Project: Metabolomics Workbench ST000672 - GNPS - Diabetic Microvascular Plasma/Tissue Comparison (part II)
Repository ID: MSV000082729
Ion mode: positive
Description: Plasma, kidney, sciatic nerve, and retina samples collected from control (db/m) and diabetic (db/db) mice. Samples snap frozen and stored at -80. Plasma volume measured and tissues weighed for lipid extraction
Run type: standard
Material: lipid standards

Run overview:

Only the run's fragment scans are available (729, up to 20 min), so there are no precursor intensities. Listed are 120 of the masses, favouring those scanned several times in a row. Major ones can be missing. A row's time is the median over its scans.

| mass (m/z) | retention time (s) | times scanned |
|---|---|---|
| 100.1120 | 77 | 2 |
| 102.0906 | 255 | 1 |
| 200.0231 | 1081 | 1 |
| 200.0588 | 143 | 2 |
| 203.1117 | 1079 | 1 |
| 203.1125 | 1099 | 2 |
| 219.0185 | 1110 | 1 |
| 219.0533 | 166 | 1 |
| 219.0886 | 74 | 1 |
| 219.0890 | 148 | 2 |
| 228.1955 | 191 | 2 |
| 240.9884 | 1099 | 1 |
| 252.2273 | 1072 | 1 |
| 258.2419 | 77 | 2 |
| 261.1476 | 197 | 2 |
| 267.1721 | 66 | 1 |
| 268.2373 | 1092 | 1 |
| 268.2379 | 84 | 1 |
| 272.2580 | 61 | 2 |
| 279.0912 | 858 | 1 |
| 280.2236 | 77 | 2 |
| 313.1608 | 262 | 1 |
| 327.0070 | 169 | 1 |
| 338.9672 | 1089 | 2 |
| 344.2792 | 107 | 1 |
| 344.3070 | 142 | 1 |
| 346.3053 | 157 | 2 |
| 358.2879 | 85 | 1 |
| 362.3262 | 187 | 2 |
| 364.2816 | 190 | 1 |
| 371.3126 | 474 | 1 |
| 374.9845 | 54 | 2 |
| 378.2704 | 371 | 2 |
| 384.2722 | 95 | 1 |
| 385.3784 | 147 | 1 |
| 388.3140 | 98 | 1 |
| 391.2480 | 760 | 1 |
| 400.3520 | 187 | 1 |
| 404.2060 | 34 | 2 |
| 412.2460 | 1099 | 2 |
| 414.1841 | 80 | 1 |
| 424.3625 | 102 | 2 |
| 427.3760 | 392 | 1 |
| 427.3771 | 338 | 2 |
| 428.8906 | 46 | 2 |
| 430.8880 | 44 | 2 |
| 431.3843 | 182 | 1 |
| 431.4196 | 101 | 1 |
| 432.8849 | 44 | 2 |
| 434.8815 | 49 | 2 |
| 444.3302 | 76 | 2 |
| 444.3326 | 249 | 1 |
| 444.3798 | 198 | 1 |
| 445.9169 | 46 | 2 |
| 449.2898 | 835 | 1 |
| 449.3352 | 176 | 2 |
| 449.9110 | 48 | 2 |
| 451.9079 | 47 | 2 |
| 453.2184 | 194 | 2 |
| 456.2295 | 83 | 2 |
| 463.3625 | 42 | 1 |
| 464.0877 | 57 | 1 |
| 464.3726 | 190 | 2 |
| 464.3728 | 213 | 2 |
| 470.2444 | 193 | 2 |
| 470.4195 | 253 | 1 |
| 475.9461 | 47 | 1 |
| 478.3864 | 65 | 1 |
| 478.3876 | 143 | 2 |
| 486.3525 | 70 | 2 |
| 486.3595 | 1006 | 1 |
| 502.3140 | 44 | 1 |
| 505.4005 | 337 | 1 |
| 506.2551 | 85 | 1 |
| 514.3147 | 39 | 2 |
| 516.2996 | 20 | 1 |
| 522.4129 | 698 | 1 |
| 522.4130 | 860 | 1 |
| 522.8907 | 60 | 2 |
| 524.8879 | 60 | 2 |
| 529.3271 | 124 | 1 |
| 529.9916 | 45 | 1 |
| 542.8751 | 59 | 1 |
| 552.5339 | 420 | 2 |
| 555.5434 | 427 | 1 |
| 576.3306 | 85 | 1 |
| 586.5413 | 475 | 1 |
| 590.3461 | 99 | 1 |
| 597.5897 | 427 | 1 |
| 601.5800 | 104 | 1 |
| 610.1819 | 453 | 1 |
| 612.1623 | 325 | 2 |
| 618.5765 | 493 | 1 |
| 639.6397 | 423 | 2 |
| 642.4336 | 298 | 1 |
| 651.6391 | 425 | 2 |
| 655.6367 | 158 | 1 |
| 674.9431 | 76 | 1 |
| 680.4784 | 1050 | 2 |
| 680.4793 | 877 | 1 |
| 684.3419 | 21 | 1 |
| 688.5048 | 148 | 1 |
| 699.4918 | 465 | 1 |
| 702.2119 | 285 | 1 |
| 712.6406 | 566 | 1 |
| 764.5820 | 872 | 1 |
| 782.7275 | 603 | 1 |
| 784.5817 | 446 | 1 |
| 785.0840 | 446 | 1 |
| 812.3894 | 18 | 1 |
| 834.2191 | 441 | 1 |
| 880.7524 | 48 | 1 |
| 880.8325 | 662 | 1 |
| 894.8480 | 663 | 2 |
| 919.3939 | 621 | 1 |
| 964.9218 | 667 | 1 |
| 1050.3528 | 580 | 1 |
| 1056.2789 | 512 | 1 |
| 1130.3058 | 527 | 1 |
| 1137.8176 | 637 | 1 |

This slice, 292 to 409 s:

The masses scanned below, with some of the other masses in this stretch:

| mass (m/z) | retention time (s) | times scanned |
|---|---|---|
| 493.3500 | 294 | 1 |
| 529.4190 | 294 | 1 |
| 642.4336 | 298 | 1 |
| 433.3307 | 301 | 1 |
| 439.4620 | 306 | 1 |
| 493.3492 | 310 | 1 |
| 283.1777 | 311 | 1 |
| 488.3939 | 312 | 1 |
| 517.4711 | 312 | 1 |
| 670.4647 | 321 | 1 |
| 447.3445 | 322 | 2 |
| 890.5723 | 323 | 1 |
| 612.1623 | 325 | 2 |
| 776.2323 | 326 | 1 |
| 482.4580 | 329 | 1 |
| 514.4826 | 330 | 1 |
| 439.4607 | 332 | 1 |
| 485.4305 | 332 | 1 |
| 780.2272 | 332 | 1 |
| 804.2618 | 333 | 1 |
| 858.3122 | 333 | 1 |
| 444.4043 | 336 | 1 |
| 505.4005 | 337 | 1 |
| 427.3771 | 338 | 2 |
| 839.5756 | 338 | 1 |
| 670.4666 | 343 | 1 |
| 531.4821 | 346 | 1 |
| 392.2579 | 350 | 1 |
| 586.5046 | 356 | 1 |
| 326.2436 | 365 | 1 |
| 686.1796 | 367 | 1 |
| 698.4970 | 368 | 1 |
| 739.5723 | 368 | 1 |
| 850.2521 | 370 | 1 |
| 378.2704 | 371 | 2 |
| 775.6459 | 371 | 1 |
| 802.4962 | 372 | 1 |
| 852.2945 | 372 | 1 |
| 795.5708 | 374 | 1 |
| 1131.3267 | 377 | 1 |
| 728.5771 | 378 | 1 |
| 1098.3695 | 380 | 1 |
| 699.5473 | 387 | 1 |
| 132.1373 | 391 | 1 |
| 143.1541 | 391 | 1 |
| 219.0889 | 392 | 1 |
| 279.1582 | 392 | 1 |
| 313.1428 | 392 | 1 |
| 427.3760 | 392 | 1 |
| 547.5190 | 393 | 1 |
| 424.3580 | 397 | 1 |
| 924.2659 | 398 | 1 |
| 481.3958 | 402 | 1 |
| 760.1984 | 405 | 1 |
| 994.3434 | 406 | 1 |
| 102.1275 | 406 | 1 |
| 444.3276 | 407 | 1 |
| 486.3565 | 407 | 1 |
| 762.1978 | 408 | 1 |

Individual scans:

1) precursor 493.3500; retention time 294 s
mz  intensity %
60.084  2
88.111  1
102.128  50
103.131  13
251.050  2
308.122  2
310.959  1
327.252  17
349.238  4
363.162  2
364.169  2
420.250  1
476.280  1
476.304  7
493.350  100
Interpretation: Ion formula C27H50NaO6+; adduct and structure open.

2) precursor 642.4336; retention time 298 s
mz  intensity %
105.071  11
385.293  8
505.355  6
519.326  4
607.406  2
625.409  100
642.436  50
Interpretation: Tentative composition C38H60NO7+. Confidence 0.51.
Candidates for C38H56O7 [M+NH4]+, with the chance of each:
CCCCCCCCCCCCCCCC(=O)OCC(O)C1OC(c2ccc(C)cc2)OC2COC(c3ccc(C)cc3)OC21 (in silico) 10%
something else 90%
Annotated peaks:
105.071 = C8H9+
385.293 = C22H41O5+
505.355 = C30H49O6+
625.409 = C38H57O7+
642.436 = precursor

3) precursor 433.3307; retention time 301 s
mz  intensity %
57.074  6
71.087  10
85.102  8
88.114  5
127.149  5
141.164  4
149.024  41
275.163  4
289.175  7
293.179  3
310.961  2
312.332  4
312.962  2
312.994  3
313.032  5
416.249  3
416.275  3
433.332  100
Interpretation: Ion formula C27H45O4+; adduct and structure open. A better scan would help confirm this. Confidence 0.95.
Annotated peaks:
71.087 = C5H11+
85.102 = C6H13+
127.149 = C9H19+
141.164 = C10H21+
149.024 = C8H5O3+
275.163 = C17H23O3+
433.332 = precursor

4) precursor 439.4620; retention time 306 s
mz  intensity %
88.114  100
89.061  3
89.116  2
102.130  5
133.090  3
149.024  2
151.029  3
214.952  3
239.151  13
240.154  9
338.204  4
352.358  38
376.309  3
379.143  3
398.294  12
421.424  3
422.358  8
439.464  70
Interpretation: Ion formula C28H59N2O+; adduct and structure open. A better scan would help confirm this. Confidence 0.93.
Annotated peaks:
88.114 = C5H14N+
352.358 = C23H46NO+
439.464 = precursor

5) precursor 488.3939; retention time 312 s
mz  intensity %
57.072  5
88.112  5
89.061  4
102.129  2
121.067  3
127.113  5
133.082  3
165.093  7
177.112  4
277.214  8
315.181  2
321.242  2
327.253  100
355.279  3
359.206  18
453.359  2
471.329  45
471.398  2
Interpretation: Tentative composition C27H54NO6+.
Annotated peaks:
127.113 = C8H15O+
327.253 = C19H35O4+

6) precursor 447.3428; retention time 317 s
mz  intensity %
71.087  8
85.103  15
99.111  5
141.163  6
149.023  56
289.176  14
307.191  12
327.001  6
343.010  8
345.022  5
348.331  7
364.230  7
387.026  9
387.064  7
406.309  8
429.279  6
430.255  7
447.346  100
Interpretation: Tentatively CC(CC(=O)OCC(C)(C)C)C1CCC2C3C(O)CC4CC(=O)CCC4(C)C3CCC12C or a related isomer (C28H46O4, [M+H]+). A better scan would help confirm this. Confidence 0.54.
Annotated peaks:
71.087 = C5H11+
141.163 = C10H21+
149.023 = C8H5O3+
307.191 = C18H27O4+
447.346 = precursor

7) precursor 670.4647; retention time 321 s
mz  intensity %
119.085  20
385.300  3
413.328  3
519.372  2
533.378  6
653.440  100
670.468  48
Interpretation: Likely formula C40H60O7 ([M+NH4]+, ion C40H64NO7+). Confidence 0.79.
Annotated peaks:
119.085 = C9H11+
653.440 = C40H61O7+
670.468 = precursor

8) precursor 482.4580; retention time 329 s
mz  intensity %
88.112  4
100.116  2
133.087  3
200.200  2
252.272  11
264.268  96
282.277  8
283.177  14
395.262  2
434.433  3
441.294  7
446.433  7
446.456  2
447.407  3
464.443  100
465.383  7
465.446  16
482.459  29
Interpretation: ceramide; Cer 18:1;O2/12:0; C30H59NO3; [M+H]+.
Annotated peaks:
264.268 = C18H34N+
282.277 = C18H36NO+
446.433 = C30H56NO+
464.443 = C30H58NO2+
482.459 = precursor

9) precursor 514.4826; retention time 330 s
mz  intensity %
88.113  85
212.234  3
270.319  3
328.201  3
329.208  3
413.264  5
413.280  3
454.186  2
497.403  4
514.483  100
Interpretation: Low-mass fragments fit 88.113 C5H14N+. Tentative formulas, best first: C31H64NO4+ 0.13.

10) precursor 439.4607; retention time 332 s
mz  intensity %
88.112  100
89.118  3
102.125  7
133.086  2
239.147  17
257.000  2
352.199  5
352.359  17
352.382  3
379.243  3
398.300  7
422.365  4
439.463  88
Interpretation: Tentative composition C28H59N2O+. A better scan would help confirm this. Confidence 0.74.
Annotated peaks:
88.112 = C5H14N+
352.359 = C23H46NO+
439.463 = precursor

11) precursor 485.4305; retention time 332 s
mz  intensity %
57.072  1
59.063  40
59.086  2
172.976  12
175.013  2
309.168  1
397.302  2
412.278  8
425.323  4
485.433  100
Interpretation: Tentative composition C28H57N2O4+. Another ion of the same compound would help confirm this.

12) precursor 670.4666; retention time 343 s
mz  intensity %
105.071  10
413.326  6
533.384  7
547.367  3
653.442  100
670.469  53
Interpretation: Tentatively CCCCCCCCCCCCCCCCCC(=O)OCC(O)C1OC(c2ccc(C)cc2)OC2COC(c3ccc(C)cc3)OC21 or a related isomer (C40H60O7, [M+NH4]+). Confidence 0.59.
Annotated peaks:
105.071 = C8H9+
413.326 = C24H45O5+
533.384 = C32H53O6+
653.442 = C40H61O7+
670.469 = precursor

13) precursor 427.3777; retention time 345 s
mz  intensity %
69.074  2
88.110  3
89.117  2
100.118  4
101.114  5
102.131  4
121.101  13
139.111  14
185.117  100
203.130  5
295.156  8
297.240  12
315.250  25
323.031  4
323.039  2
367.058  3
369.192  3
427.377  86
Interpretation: Likely formula C26H50O4 ([M+H]+, ion C26H51O4+). Confidence 0.93. Class: Fatty Acyls. A better scan would help confirm this.
Annotated peaks:
121.101 = C9H13+
139.111 = C9H15O+
185.117 = C10H17O3+
203.130 = C10H19O4+
297.240 = C18H33O3+
427.377 = precursor

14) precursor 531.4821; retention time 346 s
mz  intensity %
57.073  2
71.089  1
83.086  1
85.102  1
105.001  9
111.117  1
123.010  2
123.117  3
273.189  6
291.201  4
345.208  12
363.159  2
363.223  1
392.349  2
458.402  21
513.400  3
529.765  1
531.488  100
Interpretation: Low-mass fragments fit 85.102 C6H13+, 83.086 C6H11+.

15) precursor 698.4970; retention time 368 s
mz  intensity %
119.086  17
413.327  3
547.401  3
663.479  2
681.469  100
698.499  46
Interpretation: Tentative composition C42H68NO7+. Confidence 0.58.
Candidates for C42H64O7 [M+NH4]+, with the chance of each:
CCCCCCCCCCCCCCCCCC(=O)OCC(O)C1OC(c2ccc(C)c(C)c2)OC2COC(c3ccc(C)c(C)c3)OC21 14%
something else 86%
Annotated peaks:
119.086 = C9H11+
681.469 = C42H65O7+
698.499 = precursor

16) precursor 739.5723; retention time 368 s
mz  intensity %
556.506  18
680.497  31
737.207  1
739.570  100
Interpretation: Likely formula C40H81N2O6P ([M+Na]+, ion C40H81N2NaO6P+). Confidence 0.88. Class: Sphingolipids.
Annotated peaks:
680.497 = C37H72NNaO6P+
739.570 = precursor

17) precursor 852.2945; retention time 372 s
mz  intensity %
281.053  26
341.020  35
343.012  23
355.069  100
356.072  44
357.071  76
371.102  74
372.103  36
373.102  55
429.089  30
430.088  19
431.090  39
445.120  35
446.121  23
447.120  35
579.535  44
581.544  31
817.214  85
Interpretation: No confident match or formula.

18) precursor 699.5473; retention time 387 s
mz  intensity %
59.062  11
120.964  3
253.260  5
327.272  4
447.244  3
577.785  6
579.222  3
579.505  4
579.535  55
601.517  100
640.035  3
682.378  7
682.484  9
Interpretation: Likely inorganic or metal-containing ion. Confidence 0.80.

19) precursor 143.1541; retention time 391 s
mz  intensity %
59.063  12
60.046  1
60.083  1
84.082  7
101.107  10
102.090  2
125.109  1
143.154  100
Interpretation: Likely formula C8H18N2 ([M+H]+, ion C8H19N2+). Confidence 0.87. Class: Organonitrogen compounds.
Candidates for C8H18N2 [M+H]+, with the chance of each:
N,N'-di(propan-2-yl)ethene-1,2-diamine, CC(C)NC=CNC(C)C 6%
N,N'-di(propan-2-yl)ethanimidamide, CC(=NC(C)C)NC(C)C 6%
something else 88%
Annotated peaks:
84.082 = C5H10N+
101.107 = C5H13N2+
143.154 = precursor

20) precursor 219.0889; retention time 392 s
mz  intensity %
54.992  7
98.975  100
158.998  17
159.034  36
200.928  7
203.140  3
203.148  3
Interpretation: Likely metal adduct ion. Confidence 0.71.

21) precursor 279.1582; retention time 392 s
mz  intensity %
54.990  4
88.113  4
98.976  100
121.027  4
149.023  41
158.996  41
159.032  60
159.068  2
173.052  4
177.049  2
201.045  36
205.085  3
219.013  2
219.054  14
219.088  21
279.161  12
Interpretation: Probably not a sample metabolite as such: calcium adduct ion, CaC10H27N2O4+. Confidence 0.73.

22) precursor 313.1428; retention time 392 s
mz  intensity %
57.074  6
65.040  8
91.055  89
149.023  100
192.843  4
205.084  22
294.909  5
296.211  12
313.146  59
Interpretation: Benzyl butyl phthalate, CCCCOC(=O)c1ccccc1C(=O)OCc1ccccc1 or a close isomer (C19H20O4, [M+H]+). Confidence 0.95. Class: Benzene and substituted derivatives.
Candidates for C19H20O4 [M+H]+, with the chance of each:
Benzyl butyl phthalate, CCCCOC(=O)c1ccccc1C(=O)OCc1ccccc1 41%
something else 59%
Annotated peaks:
91.055 = C7H7+
149.023 = C8H5O3+
313.146 = precursor

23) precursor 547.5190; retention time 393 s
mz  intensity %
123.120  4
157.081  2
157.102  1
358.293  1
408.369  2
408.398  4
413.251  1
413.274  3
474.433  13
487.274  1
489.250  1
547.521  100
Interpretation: Tentative formulas, best first: C35H67N2O2+ 0.28.

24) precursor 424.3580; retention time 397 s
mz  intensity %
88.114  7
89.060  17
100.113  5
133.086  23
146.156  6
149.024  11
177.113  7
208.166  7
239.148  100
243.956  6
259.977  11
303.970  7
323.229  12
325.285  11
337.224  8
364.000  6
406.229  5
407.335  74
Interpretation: Losses from the precursor: NH3 to 407.335. Low-mass fragments fit 100.113 C6H14N+, 89.060 C4H9O2+. Often a marker: 89.060 (polyethylene glycol unit); isomers are possible.

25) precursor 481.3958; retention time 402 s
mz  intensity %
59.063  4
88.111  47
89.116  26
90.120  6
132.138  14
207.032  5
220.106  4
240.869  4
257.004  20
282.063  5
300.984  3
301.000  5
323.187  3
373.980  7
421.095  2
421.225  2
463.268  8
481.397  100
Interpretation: Low-mass fragments fit 132.138 C7H18NO+, 88.111 C5H14N+.

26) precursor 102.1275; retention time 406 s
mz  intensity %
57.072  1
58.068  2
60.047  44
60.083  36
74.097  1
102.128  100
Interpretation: Tentative composition C6H16N+.

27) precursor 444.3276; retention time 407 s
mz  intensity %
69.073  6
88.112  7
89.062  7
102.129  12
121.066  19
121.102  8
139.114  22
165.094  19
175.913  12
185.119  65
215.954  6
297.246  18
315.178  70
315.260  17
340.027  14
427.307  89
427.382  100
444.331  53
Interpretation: Tentative composition C24H46NO6+. The call may need more than this one scan. Confidence 0.59.
Candidates for C24H42O6 [M+NH4]+, with the chance of each:
CC(C)(C)CC(C)(C)c1ccc(OCCOCCOCCOCCOCCO)cc1 39%
something else 61%
Annotated peaks:
121.066 = C8H9O+
121.102 = C9H13+
185.119 = C10H17O3+
315.178 = C16H27O6+
427.307 = C24H43O6+
444.331 = precursor

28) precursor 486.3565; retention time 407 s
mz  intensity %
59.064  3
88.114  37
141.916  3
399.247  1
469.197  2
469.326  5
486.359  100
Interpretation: Tentative composition C28H49NNaO4+. Another ion of the same compound would help confirm this.

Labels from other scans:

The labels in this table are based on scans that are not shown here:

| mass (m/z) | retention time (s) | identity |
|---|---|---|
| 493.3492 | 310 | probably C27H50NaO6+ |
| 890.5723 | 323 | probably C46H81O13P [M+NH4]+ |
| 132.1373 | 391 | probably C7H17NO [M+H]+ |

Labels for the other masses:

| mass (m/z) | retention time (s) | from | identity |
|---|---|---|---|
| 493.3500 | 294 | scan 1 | probably C27H50NaO6+ |
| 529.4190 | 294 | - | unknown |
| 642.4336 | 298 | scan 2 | tentatively C38H60NO7+ |
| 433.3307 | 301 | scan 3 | probably C27H45O4+ |
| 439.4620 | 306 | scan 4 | probably C28H59N2O+ |
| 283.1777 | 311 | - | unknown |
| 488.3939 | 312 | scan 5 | tentatively C27H54NO6+ |
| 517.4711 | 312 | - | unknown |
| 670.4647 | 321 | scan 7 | probably C40H60O7 [M+NH4]+ |
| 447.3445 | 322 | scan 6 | tentatively CC(CC(=O)OCC(C)(C)C)C1CCC2C3C(O)CC4CC(=O)CCC4(C)C3CCC12C or an isomer, C28H46O4 [M+H]+ |
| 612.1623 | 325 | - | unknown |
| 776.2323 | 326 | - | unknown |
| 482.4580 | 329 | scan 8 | Cer 18:1;O2/12:0, C30H59NO3 [M+H]+ |
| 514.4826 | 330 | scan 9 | unknown |
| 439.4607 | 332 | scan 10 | tentatively C28H59N2O+ |
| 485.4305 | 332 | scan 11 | tentatively C28H57N2O4+ |
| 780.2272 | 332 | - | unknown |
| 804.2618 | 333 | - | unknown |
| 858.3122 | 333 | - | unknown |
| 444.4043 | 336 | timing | probably [M+NH4]+ of the molecule that gives 427.3771 (C26H50O4) |
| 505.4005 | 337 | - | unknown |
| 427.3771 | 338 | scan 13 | probably C26H50O4 [M+H]+ |
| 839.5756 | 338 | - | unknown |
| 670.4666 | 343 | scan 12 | tentatively CCCCCCCCCCCCCCCCCC(=O)OCC(O)C1OC(c2ccc(C)cc2)OC2COC(c3ccc(C)cc3)OC21 or an isomer, C40H60O7 [M+NH4]+, usually a lab contaminant |
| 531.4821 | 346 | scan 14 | unknown |
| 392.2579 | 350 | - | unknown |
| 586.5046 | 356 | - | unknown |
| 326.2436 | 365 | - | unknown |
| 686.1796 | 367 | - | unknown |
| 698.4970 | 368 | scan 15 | tentatively C42H68NO7+ |
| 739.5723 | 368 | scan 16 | probably C40H81N2O6P [M+Na]+ |
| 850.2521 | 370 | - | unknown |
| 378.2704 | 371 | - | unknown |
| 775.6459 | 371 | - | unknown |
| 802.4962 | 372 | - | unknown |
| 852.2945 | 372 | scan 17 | unknown |
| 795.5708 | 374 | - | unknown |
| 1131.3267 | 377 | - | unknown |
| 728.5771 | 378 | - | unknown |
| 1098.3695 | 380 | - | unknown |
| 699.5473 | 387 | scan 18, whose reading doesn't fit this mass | unknown |
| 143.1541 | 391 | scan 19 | probably C8H18N2 [M+H]+ |
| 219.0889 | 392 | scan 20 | probably a metal adduct ion |
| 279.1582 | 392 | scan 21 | probably a calcium adduct ion |
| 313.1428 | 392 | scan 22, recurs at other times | Benzyl butyl phthalate or an isomer, C19H20O4 [M+H]+, usually a lab contaminant (perhaps background, or a peak's tail) |
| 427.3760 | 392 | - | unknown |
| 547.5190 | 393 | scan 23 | unknown |
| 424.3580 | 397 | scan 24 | unknown |
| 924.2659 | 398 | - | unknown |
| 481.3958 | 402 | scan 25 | unknown |
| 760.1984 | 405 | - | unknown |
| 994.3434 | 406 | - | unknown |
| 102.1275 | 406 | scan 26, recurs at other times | tentatively C6H16N+ (perhaps background, or a peak's tail) |
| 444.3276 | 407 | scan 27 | tentatively C24H46NO6+ |
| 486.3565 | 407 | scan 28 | tentatively C28H49NNaO4+ |
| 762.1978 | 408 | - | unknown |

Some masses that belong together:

- At 338 s, 2 masses probably come from one molecule, C26H50O4: 427.3771 [M+H]+ and 444.4043 [M+NH4]+.